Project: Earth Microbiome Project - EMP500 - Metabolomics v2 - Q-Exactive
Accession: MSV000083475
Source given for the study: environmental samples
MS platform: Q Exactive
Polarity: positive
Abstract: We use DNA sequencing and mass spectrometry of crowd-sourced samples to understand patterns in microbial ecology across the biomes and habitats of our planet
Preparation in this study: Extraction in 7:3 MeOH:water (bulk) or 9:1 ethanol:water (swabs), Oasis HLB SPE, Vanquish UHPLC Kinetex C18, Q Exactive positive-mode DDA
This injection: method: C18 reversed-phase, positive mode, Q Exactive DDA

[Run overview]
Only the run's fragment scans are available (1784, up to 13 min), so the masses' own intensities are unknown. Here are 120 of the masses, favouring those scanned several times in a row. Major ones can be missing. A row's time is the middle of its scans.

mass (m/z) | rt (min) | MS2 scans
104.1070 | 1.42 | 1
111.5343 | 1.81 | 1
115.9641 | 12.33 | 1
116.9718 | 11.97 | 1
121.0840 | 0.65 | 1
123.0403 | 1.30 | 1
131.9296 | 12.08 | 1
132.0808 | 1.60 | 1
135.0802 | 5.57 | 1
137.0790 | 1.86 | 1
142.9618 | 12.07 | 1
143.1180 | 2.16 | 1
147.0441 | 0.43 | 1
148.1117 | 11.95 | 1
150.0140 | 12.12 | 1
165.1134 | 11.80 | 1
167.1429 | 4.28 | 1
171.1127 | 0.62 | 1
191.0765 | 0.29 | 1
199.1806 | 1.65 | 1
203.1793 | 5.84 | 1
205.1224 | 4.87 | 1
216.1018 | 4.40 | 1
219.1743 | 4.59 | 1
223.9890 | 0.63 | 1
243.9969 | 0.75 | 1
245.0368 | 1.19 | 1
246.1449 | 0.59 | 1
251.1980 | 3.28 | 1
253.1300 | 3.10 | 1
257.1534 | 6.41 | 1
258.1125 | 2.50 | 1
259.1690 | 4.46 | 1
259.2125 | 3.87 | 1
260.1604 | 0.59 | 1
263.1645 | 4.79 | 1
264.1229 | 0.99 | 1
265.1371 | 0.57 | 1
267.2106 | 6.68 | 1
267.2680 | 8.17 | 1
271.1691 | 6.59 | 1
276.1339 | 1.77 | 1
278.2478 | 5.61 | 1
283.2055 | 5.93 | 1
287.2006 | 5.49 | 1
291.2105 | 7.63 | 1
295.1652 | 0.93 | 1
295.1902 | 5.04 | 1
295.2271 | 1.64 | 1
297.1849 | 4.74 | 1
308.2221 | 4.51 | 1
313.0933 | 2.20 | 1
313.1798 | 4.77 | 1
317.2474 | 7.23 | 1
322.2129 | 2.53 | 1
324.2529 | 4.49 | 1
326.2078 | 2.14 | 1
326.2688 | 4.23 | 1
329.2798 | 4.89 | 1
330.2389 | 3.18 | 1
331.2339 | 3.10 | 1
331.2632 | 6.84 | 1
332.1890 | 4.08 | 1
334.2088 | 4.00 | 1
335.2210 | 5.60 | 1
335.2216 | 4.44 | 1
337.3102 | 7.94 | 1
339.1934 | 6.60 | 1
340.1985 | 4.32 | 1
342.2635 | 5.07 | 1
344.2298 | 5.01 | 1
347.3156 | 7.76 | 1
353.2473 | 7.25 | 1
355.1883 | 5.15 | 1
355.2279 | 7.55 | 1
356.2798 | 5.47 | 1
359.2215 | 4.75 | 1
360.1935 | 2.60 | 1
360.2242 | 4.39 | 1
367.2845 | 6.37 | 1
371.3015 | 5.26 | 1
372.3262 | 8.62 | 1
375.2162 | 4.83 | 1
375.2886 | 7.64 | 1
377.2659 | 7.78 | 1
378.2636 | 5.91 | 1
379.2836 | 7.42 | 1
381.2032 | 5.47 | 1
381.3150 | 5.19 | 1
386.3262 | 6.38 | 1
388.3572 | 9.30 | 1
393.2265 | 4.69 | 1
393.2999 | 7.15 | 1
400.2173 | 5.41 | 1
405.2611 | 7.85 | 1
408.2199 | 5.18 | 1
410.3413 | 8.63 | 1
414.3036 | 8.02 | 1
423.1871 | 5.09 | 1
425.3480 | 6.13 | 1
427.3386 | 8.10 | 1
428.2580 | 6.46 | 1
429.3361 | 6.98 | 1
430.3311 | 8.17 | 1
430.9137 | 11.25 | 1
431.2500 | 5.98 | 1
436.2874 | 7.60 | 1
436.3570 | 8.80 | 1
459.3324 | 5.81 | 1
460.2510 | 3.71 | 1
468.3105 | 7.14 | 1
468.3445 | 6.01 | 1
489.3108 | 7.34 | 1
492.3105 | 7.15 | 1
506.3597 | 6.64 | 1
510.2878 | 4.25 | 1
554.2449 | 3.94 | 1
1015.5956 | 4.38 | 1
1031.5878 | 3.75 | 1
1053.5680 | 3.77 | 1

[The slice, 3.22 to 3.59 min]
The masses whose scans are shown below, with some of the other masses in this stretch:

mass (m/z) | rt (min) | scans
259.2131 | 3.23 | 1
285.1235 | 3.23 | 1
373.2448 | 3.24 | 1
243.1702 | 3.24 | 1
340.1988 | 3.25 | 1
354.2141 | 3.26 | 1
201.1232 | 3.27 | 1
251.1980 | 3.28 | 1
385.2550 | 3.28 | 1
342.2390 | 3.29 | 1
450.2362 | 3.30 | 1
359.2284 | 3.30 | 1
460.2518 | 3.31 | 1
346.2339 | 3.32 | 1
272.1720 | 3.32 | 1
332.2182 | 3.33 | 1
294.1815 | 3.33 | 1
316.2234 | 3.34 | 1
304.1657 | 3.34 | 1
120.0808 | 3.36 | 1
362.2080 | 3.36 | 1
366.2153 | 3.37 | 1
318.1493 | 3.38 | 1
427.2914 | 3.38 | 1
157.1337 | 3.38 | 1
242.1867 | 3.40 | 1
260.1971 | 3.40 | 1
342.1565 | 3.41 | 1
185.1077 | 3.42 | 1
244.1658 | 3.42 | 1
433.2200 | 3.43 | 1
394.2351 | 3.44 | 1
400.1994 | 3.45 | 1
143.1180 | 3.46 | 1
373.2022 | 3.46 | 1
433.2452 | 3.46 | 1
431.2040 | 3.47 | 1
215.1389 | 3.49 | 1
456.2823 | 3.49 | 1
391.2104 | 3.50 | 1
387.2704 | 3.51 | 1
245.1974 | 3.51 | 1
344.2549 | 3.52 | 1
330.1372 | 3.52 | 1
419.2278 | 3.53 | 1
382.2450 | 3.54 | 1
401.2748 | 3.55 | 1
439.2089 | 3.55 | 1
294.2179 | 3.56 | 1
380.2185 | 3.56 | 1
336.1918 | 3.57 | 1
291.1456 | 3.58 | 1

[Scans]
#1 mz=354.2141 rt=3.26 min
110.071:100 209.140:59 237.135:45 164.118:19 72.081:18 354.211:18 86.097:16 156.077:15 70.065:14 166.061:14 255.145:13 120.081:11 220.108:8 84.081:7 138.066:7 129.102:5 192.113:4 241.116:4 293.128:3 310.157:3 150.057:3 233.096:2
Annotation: C16H28N5O4+; most likely C16H27N5O4 as [M+H]+. No structure assigned.
Peak formulas, by exact mass: 70.065 C4H8N+; 72.081 C4H10N+; 84.081 C5H10N+; 86.097 C5H12N+; 110.071 C5H8N3+; 120.081 C8H10N+; 129.102 C6H13N2O+; 138.066 C6H8N3O+; 156.077 C6H10N3O2+; 164.118 C9H14N3+; 166.061 C7H8N3O2+; 192.113 C10H14N3O+; 209.140 C10H17N4O+; 220.108 C11H14N3O2+; 237.135 C11H17N4O2+; 255.145 C11H19N4O3+; 354.211 C16H28N5O4+ precursor

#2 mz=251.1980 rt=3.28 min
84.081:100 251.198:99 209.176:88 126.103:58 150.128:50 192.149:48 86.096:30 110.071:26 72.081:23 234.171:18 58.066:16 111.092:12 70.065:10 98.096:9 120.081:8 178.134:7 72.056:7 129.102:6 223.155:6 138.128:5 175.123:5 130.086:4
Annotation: Ion formula probably C12H23N6+.
Peak formulas, by exact mass: 58.066 C3H8N+; 70.065 C4H8N+; 72.081 C4H10N+; 84.081 C5H10N+; 86.096 C5H12N+; 98.096 C6H12N+; 110.071 C5H8N3+; 111.092 C6H11N2+; 120.081 C8H10N+; 126.103 C6H12N3+; 138.128 C9H16N+; 178.134 C10H16N3+; 192.149 C11H18N3+; 209.176 C11H21N4+; 234.171 C12H20N5+; 251.198 C12H23N6+ precursor

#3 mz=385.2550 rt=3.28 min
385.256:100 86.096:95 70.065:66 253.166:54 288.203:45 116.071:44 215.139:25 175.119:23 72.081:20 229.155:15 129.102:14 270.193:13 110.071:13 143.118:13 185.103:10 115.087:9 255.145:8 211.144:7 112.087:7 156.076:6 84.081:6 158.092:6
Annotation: C17H33N6O4+; most likely C17H32N6O4 as [M+H]+. No structure assigned.
Peak formulas, by exact mass: 70.065 C4H8N+; 72.081 C4H10N+; 84.081 C5H10N+; 86.096 C5H12N+; 110.071 C5H8N3+; 112.087 C5H10N3+; 115.087 C5H11N2O+; 116.071 C5H10NO2+; 129.102 C6H13N2O+; 143.118 C7H15N2O+; 156.076 C6H10N3O2+; 158.092 C6H12N3O2+; 175.119 C6H15N4O2+; 185.103 C7H13N4O2+; 211.144 C11H19N2O2+; 215.139 C10H19N2O3+; 229.155 C11H21N2O3+; 253.166 C12H21N4O2+; 255.145 C11H19N4O3+; 270.193 C12H24N5O2+; 288.203 C12H26N5O3+; 385.256 C17H33N6O4+ precursor

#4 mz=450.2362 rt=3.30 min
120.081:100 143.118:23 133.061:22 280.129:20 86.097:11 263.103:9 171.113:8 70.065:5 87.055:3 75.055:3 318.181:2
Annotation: Ion formula probably C21H37KN3O5+. This ion alone may not settle the call.
Peak formulas, by exact mass: 70.065 C4H8N+; 86.097 C5H12N+; 120.081 C8H10N+; 133.061 C4H9N2O3+; 143.118 C7H15N2O+; 171.113 C8H15N2O2+; 280.129 C13H18N3O4+

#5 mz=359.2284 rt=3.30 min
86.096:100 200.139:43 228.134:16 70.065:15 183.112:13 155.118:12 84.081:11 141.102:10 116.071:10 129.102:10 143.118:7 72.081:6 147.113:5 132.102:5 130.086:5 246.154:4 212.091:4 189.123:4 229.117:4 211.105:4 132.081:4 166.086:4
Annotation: [M+H]+ of C16H30N4O5; a weak lead is Leu-Asn-Ile, CCC(C)C(NC(=O)C(CC(N)=O)NC(=O)C(N)CC(C)C)C(=O)O or something close to it.
Possible structures for C16H30N4O5 [M+H]+ (probability): 8% Leu-Asn-Ile, CCC(C)C(NC(=O)C(CC(N)=O)NC(=O)C(N)CC(C)C)C(=O)O; 8% Ile-Asn-Ile, CCC(C)C(N)C(=O)NC(CC(N)=O)C(=O)NC(C(=O)O)C(C)CC; 7% Ile-Asn-Leu, CCC(C)C(N)C(=O)NC(CC(N)=O)C(=O)NC(CC(C)C)C(=O)O; 6% Leu-Asn-Leu, CC(C)CC(N)C(=O)NC(CC(N)=O)C(=O)NC(CC(C)C)C(=O)O; 71% other
Peak formulas, by exact mass: 70.065 C4H8N+; 72.081 C4H10N+; 84.081 C5H10N+; 86.096 C5H12N+; 116.071 C5H10NO2+; 129.102 C6H13N2O+; 130.086 C6H12NO2+; 132.081 C9H10N+; 132.102 C6H14NO2+; 141.102 C7H13N2O+; 143.118 C7H15N2O+; 147.113 C6H15N2O2+; 155.118 C8H15N2O+; 183.112 C9H15N2O2+; 189.123 C8H17N2O3+; 200.139 C9H18N3O2+; 212.091 C10H14NO4+; 228.134 C10H18N3O3+

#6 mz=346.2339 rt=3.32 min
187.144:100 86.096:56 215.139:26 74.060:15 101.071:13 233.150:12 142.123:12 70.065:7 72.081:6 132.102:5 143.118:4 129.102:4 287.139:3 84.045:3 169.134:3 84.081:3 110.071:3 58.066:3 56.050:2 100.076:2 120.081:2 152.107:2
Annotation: C16H32N3O5+; most likely C16H31N3O5 as [M+H]+. No structure assigned.
Possible structures for C16H31N3O5 [M+H]+ (probability): 13% Thr-Ile-Ile, CCC(C)C(NC(=O)C(NC(=O)C(N)C(C)O)C(C)CC)C(=O)O; 7% Thr-Ile-Leu, CCC(C)C(NC(=O)C(N)C(C)O)C(=O)NC(CC(C)C)C(=O)O; 5% Thr-Leu-Ile, CCC(C)C(NC(=O)C(CC(C)C)NC(=O)C(N)C(C)O)C(=O)O; 75% other
Peak formulas, by exact mass: 70.065 C4H8N+; 72.081 C4H10N+; 74.060 C3H8NO+; 86.096 C5H12N+; 101.071 C4H9N2O+; 132.102 C6H14NO2+; 142.123 C8H16NO+; 143.118 C7H15N2O+; 187.144 C9H19N2O2+; 215.139 C10H19N2O3+; 233.150 C10H21N2O4+

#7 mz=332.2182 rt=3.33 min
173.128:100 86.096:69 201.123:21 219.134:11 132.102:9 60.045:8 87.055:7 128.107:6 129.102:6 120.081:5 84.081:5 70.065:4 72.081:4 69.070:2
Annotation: C15H30N3O5+; most likely C15H29N3O5 as [M+H]+. No structure assigned.
Possible structures for C15H29N3O5 [M+H]+ (probability): 11% Ile-Ser-Ile, CCC(C)C(N)C(=O)NC(CO)C(=O)NC(C(=O)O)C(C)CC; 6% Leu-Ser-Leu, CC(C)CC(N)C(=O)NC(CO)C(=O)NC(CC(C)C)C(=O)O; 4% Ile-Ser-Leu, CCC(C)C(N)C(=O)NC(CO)C(=O)NC(CC(C)C)C(=O)O; 4% Leu-Ser-Ile, CCC(C)C(NC(=O)C(CO)NC(=O)C(N)CC(C)C)C(=O)O; 75% other
Peak formulas, by exact mass: 60.045 C2H6NO+; 84.081 C5H10N+; 86.096 C5H12N+; 87.055 C3H7N2O+; 120.081 C8H10N+; 128.107 C7H14NO+; 129.102 C6H13N2O+; 132.102 C6H14NO2+; 173.128 C8H17N2O2+; 201.123 C9H17N2O3+; 219.134 C9H19N2O4+

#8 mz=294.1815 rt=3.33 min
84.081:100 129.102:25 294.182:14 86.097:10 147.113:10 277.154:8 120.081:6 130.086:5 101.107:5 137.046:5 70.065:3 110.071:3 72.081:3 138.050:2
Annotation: [M+H]+ of C15H23N3O3; a weak lead is Lysylphenylalanine, NCCCCC(N)C(=O)NC(Cc1ccccc1)C(=O)O or something close to it. Likely class: Carboxylic acids and derivatives.
Possible structures for C15H23N3O3 [M+H]+ (probability): 35% Lysylphenylalanine, NCCCCC(N)C(=O)NC(Cc1ccccc1)C(=O)O; 6% phenylalanyllysine, NCCCCC(NC(=O)C(N)Cc1ccccc1)C(=O)O; 59% other
Peak formulas, by exact mass: 84.081 C5H10N+; 86.097 C5H12N+; 101.107 C5H13N2+; 120.081 C8H10N+; 129.102 C6H13N2O+; 130.086 C6H12NO2+; 147.113 C6H15N2O2+; 277.154 C15H21N2O3+; 294.182 C15H24N3O3+ precursor

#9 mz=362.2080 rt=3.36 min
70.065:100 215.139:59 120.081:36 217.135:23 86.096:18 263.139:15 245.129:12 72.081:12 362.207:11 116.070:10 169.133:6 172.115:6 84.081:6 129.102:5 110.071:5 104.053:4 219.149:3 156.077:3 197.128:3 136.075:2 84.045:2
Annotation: C19H28N3O4+; most likely C19H27N3O4 as [M+H]+. No structure assigned.
Possible structures for C19H27N3O4 [M+H]+ (probability): 7% Pro-Phe-Val, CC(C)C(NC(=O)C(Cc1ccccc1)NC(=O)C1CCCN1)C(=O)O; 3% Phe-Pro-Val, CC(C)C(NC(=O)C1CCCN1C(=O)C(N)Cc1ccccc1)C(=O)O; 90% other
Peak formulas, by exact mass: 70.065 C4H8N+; 72.081 C4H10N+; 84.081 C5H10N+; 86.096 C5H12N+; 110.071 C5H8N3+; 116.070 C5H10NO2+; 120.081 C8H10N+; 129.102 C6H13N2O+; 169.133 C9H17N2O+; 215.139 C10H19N2O3+; 245.129 C14H17N2O2+; 263.139 C14H19N2O3+; 362.207 C19H28N3O4+ precursor

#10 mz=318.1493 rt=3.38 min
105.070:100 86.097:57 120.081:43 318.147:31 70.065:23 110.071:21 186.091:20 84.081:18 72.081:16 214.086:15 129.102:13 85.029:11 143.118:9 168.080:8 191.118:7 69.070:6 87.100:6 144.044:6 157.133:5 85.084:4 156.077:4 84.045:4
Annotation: Ion formula probably C21H20NO2+. A better scan would help confirm this.
Peak formulas, by exact mass: 69.070 C5H9+; 70.065 C4H8N+; 72.081 C4H10N+; 84.081 C5H10N+; 85.029 C4H5O2+; 86.097 C5H12N+; 105.070 C8H9+; 120.081 C8H10N+; 144.044 C9H6NO+; 168.080 C12H10N+; 186.091 C12H12NO+; 214.086 C13H12NO2+; 318.147 C21H20NO2+ precursor

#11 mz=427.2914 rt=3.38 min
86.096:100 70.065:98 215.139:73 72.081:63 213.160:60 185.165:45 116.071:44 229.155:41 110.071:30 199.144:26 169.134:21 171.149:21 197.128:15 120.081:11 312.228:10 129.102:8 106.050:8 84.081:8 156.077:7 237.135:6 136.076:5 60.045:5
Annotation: C21H39N4O5+; most likely C21H38N4O5 as [M+H]+. No structure assigned. Likely class: Polypeptides.
Peak formulas, by exact mass: 60.045 C2H6NO+; 70.065 C4H8N+; 72.081 C4H10N+; 84.081 C5H10N+; 86.096 C5H12N+; 106.050 C3H8NO3+; 110.071 C5H8N3+; 116.071 C5H10NO2+; 120.081 C8H10N+; 129.102 C6H13N2O+; 136.076 C8H10NO+; 156.077 C6H10N3O2+; 169.134 C9H17N2O+; 171.149 C9H19N2O+; 185.165 C10H21N2O+; 197.128 C10H17N2O2+; 199.144 C10H19N2O2+; 213.160 C11H21N2O2+; 215.139 C10H19N2O3+; 229.155 C11H21N2O3+; 237.135 C11H17N4O2+; 312.228 C16H30N3O3+

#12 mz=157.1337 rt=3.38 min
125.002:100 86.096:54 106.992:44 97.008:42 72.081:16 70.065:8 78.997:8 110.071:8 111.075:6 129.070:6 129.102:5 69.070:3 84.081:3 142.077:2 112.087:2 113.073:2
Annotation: Ion formula probably C8H17N2O+. Much of the strong signal is not assigned to this ion.

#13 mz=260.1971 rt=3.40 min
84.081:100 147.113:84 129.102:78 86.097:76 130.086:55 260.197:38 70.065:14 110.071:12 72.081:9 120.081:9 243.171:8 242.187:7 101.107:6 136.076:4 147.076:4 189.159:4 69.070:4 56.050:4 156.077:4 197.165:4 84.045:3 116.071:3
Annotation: C12H26N3O3+; most likely C12H25N3O3 as [M+H]+. No structure assigned.
Possible structures for C12H25N3O3 [M+H]+ (probability): 13% leucyllysine, CC(C)CC(N)C(=O)NC(CCCCN)C(=O)O; 4% isoleucyl-lysine, CCC(C)C(N)C(=O)NC(CCCCN)C(=O)O; 83% other
Peak formulas, by exact mass: 70.065 C4H8N+; 72.081 C4H10N+; 84.081 C5H10N+; 86.097 C5H12N+; 101.107 C5H13N2+; 110.071 C5H8N3+; 120.081 C8H10N+; 129.102 C6H13N2O+; 130.086 C6H12NO2+; 136.076 C8H10NO+; 147.076 C5H11N2O3+; 147.113 C6H15N2O2+; 243.171 C12H23N2O3+; 260.197 C12H26N3O3+ precursor

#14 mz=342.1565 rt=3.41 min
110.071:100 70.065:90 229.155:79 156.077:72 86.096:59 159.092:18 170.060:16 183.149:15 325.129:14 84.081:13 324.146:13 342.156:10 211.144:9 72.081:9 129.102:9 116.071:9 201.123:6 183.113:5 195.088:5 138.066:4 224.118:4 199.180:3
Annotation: The ion is C17H20N5O3+. Likely class: Carboxylic acids and derivatives.
Peak formulas, by exact mass: 70.065 C4H8N+; 72.081 C4H10N+; 84.081 C5H10N+; 86.096 C5H12N+; 110.071 C5H8N3+; 116.071 C5H10NO2+; 129.102 C6H13N2O+; 156.077 C6H10N3O2+; 159.092 C10H11N2+; 170.060 C11H8NO+; 183.113 C9H15N2O2+; 195.088 C8H11N4O2+; 324.146 C17H18N5O2+; 325.129 C17H17N4O3+; 342.156 C17H20N5O3+ precursor

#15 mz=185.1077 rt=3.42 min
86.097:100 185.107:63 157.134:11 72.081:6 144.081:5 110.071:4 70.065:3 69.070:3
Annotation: Ion formula probably C12H13N2+. A better scan would help confirm this.

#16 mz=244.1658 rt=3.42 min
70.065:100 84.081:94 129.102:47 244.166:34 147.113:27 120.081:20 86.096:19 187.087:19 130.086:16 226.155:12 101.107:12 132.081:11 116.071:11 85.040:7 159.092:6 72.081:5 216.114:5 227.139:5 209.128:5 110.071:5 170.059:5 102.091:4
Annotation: Level 3: related to the [M+H]+ ion of isoleucyl-lysine, CCC(C)C(N)C(=O)NC(CCCCN)C(=O)O, with -CH4 (-16.0313 Da). Formula C11H21N3O3, [M+H]+. Treat the relationship as a lead only.
Peak formulas, by exact mass: 70.065 C4H8N+; 72.081 C4H10N+; 84.081 C5H10N+; 85.040 C3H5N2O+; 86.096 C5H12N+; 101.107 C5H13N2+; 116.071 C5H10NO2+; 120.081 C8H10N+; 129.102 C6H13N2O+; 130.086 C6H12NO2+; 132.081 C9H10N+; 147.113 C6H15N2O2+; 159.092 C10H11N2+; 226.155 C11H20N3O2+; 227.139 C11H19N2O3+; 244.166 C11H22N3O3+ precursor

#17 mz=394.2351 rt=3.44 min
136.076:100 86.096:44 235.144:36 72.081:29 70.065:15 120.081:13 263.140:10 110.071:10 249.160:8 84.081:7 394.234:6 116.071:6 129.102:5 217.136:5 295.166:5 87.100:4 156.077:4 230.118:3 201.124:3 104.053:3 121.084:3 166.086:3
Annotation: C20H32N3O5+; most likely C20H31N3O5 as [M+H]+. No structure assigned.
Possible structures for C20H31N3O5 [M+H]+ (probability): 7% Tyr-Val-Leu, CC(C)CC(NC(=O)C(NC(=O)C(N)Cc1ccc(O)cc1)C(C)C)C(=O)O; 3% Val-Tyr-Ile, CCC(C)C(NC(=O)C(Cc1ccc(O)cc1)NC(=O)C(N)C(C)C)C(=O)O; 90% other
Peak formulas, by exact mass: 70.065 C4H8N+; 72.081 C4H10N+; 84.081 C5H10N+; 86.096 C5H12N+; 110.071 C5H8N3+; 116.071 C5H10NO2+; 120.081 C8H10N+; 129.102 C6H13N2O+; 136.076 C8H10NO+; 156.077 C6H10N3O2+; 235.144 C13H19N2O2+; 249.160 C14H21N2O2+; 295.166 C15H23N2O4+; 394.234 C20H32N3O5+ precursor

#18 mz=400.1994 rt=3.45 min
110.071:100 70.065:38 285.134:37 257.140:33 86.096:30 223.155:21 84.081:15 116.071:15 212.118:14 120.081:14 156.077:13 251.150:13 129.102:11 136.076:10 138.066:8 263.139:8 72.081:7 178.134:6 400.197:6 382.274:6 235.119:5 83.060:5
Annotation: [M+H]+ of C20H25N5O4; a weak lead is NC(Cc1cnc[nH]1)C(=O)NC(Cc1ccccc1)C(=O)N1CCCC1C(=O)O or something close to it.
Possible structures for C20H25N5O4 [M+H]+ (probability): 40% NC(Cc1cnc[nH]1)C(=O)NC(Cc1ccccc1)C(=O)N1CCCC1C(=O)O; 60% other
Peak formulas, by exact mass: 70.065 C4H8N+; 72.081 C4H10N+; 83.060 C4H7N2+; 84.081 C5H10N+; 86.096 C5H12N+; 110.071 C5H8N3+; 116.071 C5H10NO2+; 120.081 C8H10N+; 129.102 C6H13N2O+; 136.076 C8H10NO+; 138.066 C6H8N3O+; 156.077 C6H10N3O2+; 178.134 C10H16N3+; 212.118 C13H14N3+; 223.155 C11H19N4O+; 235.119 C11H15N4O2+; 251.150 C12H19N4O2+; 257.140 C14H17N4O+; 263.139 C14H19N2O3+; 285.134 C15H17N4O2+; 400.197 C20H26N5O4+ precursor

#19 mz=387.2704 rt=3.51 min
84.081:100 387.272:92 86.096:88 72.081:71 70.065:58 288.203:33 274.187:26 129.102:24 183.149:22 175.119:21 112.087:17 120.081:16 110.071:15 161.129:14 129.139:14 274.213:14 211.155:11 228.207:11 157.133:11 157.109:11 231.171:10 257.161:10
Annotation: C17H35N6O4+; most likely C17H34N6O4 as [M+H]+. No structure assigned.
Peak formulas, by exact mass: 70.065 C4H8N+; 72.081 C4H10N+; 84.081 C5H10N+; 86.096 C5H12N+; 110.071 C5H8N3+; 112.087 C5H10N3+; 120.081 C8H10N+; 129.102 C6H13N2O+; 129.139 C7H17N2+; 157.109 C6H13N4O+; 157.133 C8H17N2O+; 161.129 C7H17N2O2+; 175.119 C6H15N4O2+; 183.149 C10H19N2O+; 211.155 C10H19N4O+; 228.207 C12H26N3O+; 231.171 C11H23N2O3+; 257.161 C11H21N4O3+; 274.187 C11H24N5O3+; 274.213 C13H28N3O3+; 288.203 C12H26N5O3+; 387.272 C17H35N6O4+ precursor

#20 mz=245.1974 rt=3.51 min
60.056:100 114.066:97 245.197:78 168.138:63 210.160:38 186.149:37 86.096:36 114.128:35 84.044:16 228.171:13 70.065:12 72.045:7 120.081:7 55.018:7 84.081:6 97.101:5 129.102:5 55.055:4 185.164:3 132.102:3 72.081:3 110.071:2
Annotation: C11H25N4O2+; most likely C11H24N4O2 as [M+H]+. No structure assigned.
Peak formulas, by exact mass: 55.018 C3H3O+; 70.065 C4H8N+; 72.045 C3H6NO+; 84.044 C4H6NO+; 84.081 C5H10N+; 86.096 C5H12N+; 97.101 C7H13+; 114.066 C4H8N3O+; 114.128 C7H16N+; 120.081 C8H10N+; 129.102 C6H13N2O+; 168.138 C10H18NO+; 186.149 C10H20NO2+; 210.160 C11H20N3O+; 228.171 C11H22N3O2+; 245.197 C11H25N4O2+ precursor

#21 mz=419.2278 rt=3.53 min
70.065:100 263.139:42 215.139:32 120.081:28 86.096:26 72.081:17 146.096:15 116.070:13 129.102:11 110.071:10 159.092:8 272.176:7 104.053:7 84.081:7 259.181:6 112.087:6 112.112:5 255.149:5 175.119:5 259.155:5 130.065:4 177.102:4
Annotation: C21H31N4O5+; most likely C21H30N4O5 as [M+H]+. No structure assigned.
Possible structures for C21H30N4O5 [M+H]+ (probability): 22% CC(C)C(NC(=O)C1CCCN1C(=O)C(Cc1ccccc1)NC(=O)CN)C(=O)O (in silico); 78% other
Peak formulas, by exact mass: 70.065 C4H8N+; 72.081 C4H10N+; 84.081 C5H10N+; 86.096 C5H12N+; 110.071 C5H8N3+; 112.087 C5H10N3+; 112.112 C7H14N+; 116.070 C5H10NO2+; 120.081 C8H10N+; 129.102 C6H13N2O+; 130.065 C9H8N+; 146.096 C10H12N+; 159.092 C10H11N2+; 175.119 C6H15N4O2+; 177.102 C10H13N2O+; 215.139 C10H19N2O3+; 255.149 C16H19N2O+; 259.181 C16H23N2O+; 263.139 C14H19N2O3+; 272.176 C16H22N3O+

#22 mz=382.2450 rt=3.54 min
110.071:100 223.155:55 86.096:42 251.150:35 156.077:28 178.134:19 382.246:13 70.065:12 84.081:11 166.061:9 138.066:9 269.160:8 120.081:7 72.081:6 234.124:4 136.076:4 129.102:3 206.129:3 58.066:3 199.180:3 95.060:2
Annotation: [M+H]+ of C18H31N5O4; a weak lead is CCC(C)C(NC(=O)C(Cc1cnc[nH]1)NC(=O)C(N)CC(C)C)C(=O)O or something close to it.
Peak formulas, by exact mass: 70.065 C4H8N+; 72.081 C4H10N+; 84.081 C5H10N+; 86.096 C5H12N+; 110.071 C5H8N3+; 120.081 C8H10N+; 138.066 C6H8N3O+; 156.077 C6H10N3O2+; 166.061 C7H8N3O2+; 178.134 C10H16N3+; 223.155 C11H19N4O+; 251.150 C12H19N4O2+; 269.160 C12H21N4O3+; 382.246 C18H32N5O4+ precursor

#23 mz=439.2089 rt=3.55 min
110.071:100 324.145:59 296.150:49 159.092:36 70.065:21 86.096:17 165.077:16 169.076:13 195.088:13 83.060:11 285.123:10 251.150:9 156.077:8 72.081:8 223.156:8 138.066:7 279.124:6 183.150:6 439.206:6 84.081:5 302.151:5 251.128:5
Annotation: [M+H]+ of C22H26N6O4; probably NC(Cc1cnc[nH]1)C(=O)NC(Cc1c[nH]c2ccccc12)C(=O)N1CCCC1C(=O)O or a near isomer. Likely class: Carboxylic acids and derivatives.
Peak formulas, by exact mass: 70.065 C4H8N+; 72.081 C4H10N+; 83.060 C4H7N2+; 84.081 C5H10N+; 86.096 C5H12N+; 110.071 C5H8N3+; 138.066 C6H8N3O+; 156.077 C6H10N3O2+; 159.092 C10H11N2+; 165.077 C7H9N4O+; 169.076 C11H9N2+; 183.150 C10H19N2O+; 195.088 C8H11N4O2+; 223.156 C11H19N4O+; 251.150 C12H19N4O2+; 279.124 C16H15N4O+; 285.123 C16H17N2O3+; 296.150 C16H18N5O+; 302.151 C16H20N3O3+; 324.145 C17H18N5O2+; 439.206 C22H27N6O4+ precursor

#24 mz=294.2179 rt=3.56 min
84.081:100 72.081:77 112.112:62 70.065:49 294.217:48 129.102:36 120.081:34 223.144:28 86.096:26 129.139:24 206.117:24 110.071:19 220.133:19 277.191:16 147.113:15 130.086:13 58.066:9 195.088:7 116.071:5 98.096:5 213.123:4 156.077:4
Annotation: The ion is C16H28N3O2+.
Peak formulas, by exact mass: 58.066 C3H8N+; 70.065 C4H8N+; 72.081 C4H10N+; 84.081 C5H10N+; 86.096 C5H12N+; 98.096 C6H12N+; 110.071 C5H8N3+; 112.112 C7H14N+; 116.071 C5H10NO2+; 120.081 C8H10N+; 129.102 C6H13N2O+; 129.139 C7H17N2+; 130.086 C6H12NO2+; 147.113 C6H15N2O2+; 156.077 C6H10N3O2+; 206.117 C12H16NO2+; 220.133 C13H18NO2+; 223.144 C12H19N2O2+; 277.191 C16H25N2O2+; 294.217 C16H28N3O2+ precursor

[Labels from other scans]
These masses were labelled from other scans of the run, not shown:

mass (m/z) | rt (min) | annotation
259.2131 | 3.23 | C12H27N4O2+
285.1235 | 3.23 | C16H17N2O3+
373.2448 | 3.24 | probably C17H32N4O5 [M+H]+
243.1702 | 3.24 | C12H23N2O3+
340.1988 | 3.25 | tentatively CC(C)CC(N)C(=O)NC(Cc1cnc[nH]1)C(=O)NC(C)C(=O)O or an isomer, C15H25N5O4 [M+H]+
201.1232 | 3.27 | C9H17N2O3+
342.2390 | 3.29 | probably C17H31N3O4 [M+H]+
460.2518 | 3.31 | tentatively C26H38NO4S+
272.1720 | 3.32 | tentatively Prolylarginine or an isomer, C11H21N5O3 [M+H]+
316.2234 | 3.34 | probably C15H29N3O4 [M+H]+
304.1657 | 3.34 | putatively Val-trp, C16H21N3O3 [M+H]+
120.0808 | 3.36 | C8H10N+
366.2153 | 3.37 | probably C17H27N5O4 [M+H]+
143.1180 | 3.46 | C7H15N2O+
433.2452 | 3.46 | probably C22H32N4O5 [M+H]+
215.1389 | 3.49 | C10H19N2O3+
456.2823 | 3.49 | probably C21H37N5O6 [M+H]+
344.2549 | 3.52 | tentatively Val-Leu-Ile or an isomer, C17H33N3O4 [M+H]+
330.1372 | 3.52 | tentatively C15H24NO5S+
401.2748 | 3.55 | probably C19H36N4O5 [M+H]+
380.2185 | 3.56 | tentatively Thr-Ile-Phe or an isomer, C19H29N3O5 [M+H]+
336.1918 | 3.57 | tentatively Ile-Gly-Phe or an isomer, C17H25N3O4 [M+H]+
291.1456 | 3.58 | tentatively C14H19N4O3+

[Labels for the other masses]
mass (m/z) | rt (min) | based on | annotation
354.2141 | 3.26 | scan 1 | probably C16H27N5O4 [M+H]+
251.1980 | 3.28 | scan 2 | tentatively C12H23N6+
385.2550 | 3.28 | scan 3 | probably C17H32N6O4 [M+H]+
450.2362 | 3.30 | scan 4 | tentatively C21H37KN3O5+
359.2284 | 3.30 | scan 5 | tentatively Leu-Asn-Ile or an isomer, C16H30N4O5 [M+H]+
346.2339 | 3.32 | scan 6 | probably C16H31N3O5 [M+H]+
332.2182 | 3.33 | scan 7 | probably C15H29N3O5 [M+H]+
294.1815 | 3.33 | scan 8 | tentatively Lysylphenylalanine or an isomer, C15H23N3O3 [M+H]+
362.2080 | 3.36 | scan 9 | probably C19H27N3O4 [M+H]+
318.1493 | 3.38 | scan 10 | tentatively C21H20NO2+
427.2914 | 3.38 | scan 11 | probably C21H38N4O5 [M+H]+
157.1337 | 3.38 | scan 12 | tentatively C8H17N2O+ (the spectrum may be mixed)
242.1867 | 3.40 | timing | probably [M+H-H2O]+ of the molecule that gives 260.1971 (C12H25N3O3)
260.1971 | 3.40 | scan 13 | probably C12H25N3O3 [M+H]+
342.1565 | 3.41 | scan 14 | C17H20N5O3+
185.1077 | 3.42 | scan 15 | tentatively C12H13N2+
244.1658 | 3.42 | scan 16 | probably C11H21N3O3 [M+H]+
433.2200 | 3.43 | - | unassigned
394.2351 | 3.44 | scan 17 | probably C20H31N3O5 [M+H]+
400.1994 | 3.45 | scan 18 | tentatively NC(Cc1cnc[nH]1)C(=O)NC(Cc1ccccc1)C(=O)N1CCCC1C(=O)O or an isomer, C20H25N5O4 [M+H]+
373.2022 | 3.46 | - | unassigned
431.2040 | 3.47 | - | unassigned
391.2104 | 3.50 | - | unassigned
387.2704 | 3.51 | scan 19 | probably C17H34N6O4 [M+H]+
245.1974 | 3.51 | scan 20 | probably C11H24N4O2 [M+H]+
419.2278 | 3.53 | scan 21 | probably C21H30N4O5 [M+H]+
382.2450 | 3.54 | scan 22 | tentatively CCC(C)C(NC(=O)C(Cc1cnc[nH]1)NC(=O)C(N)CC(C)C)C(=O)O or an isomer, C18H31N5O4 [M+H]+
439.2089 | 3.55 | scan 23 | likely NC(Cc1cnc[nH]1)C(=O)NC(Cc1c[nH]c2ccccc12)C(=O)N1CCCC1C(=O)O or an isomer, C22H26N6O4 [M+H]+
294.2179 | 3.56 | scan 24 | C16H28N3O2+

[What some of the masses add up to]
- At 3.40 min, 2 masses probably come from one molecule, C12H25N3O3: 260.1971 [M+H]+ and 242.1867 [M+H-H2O]+.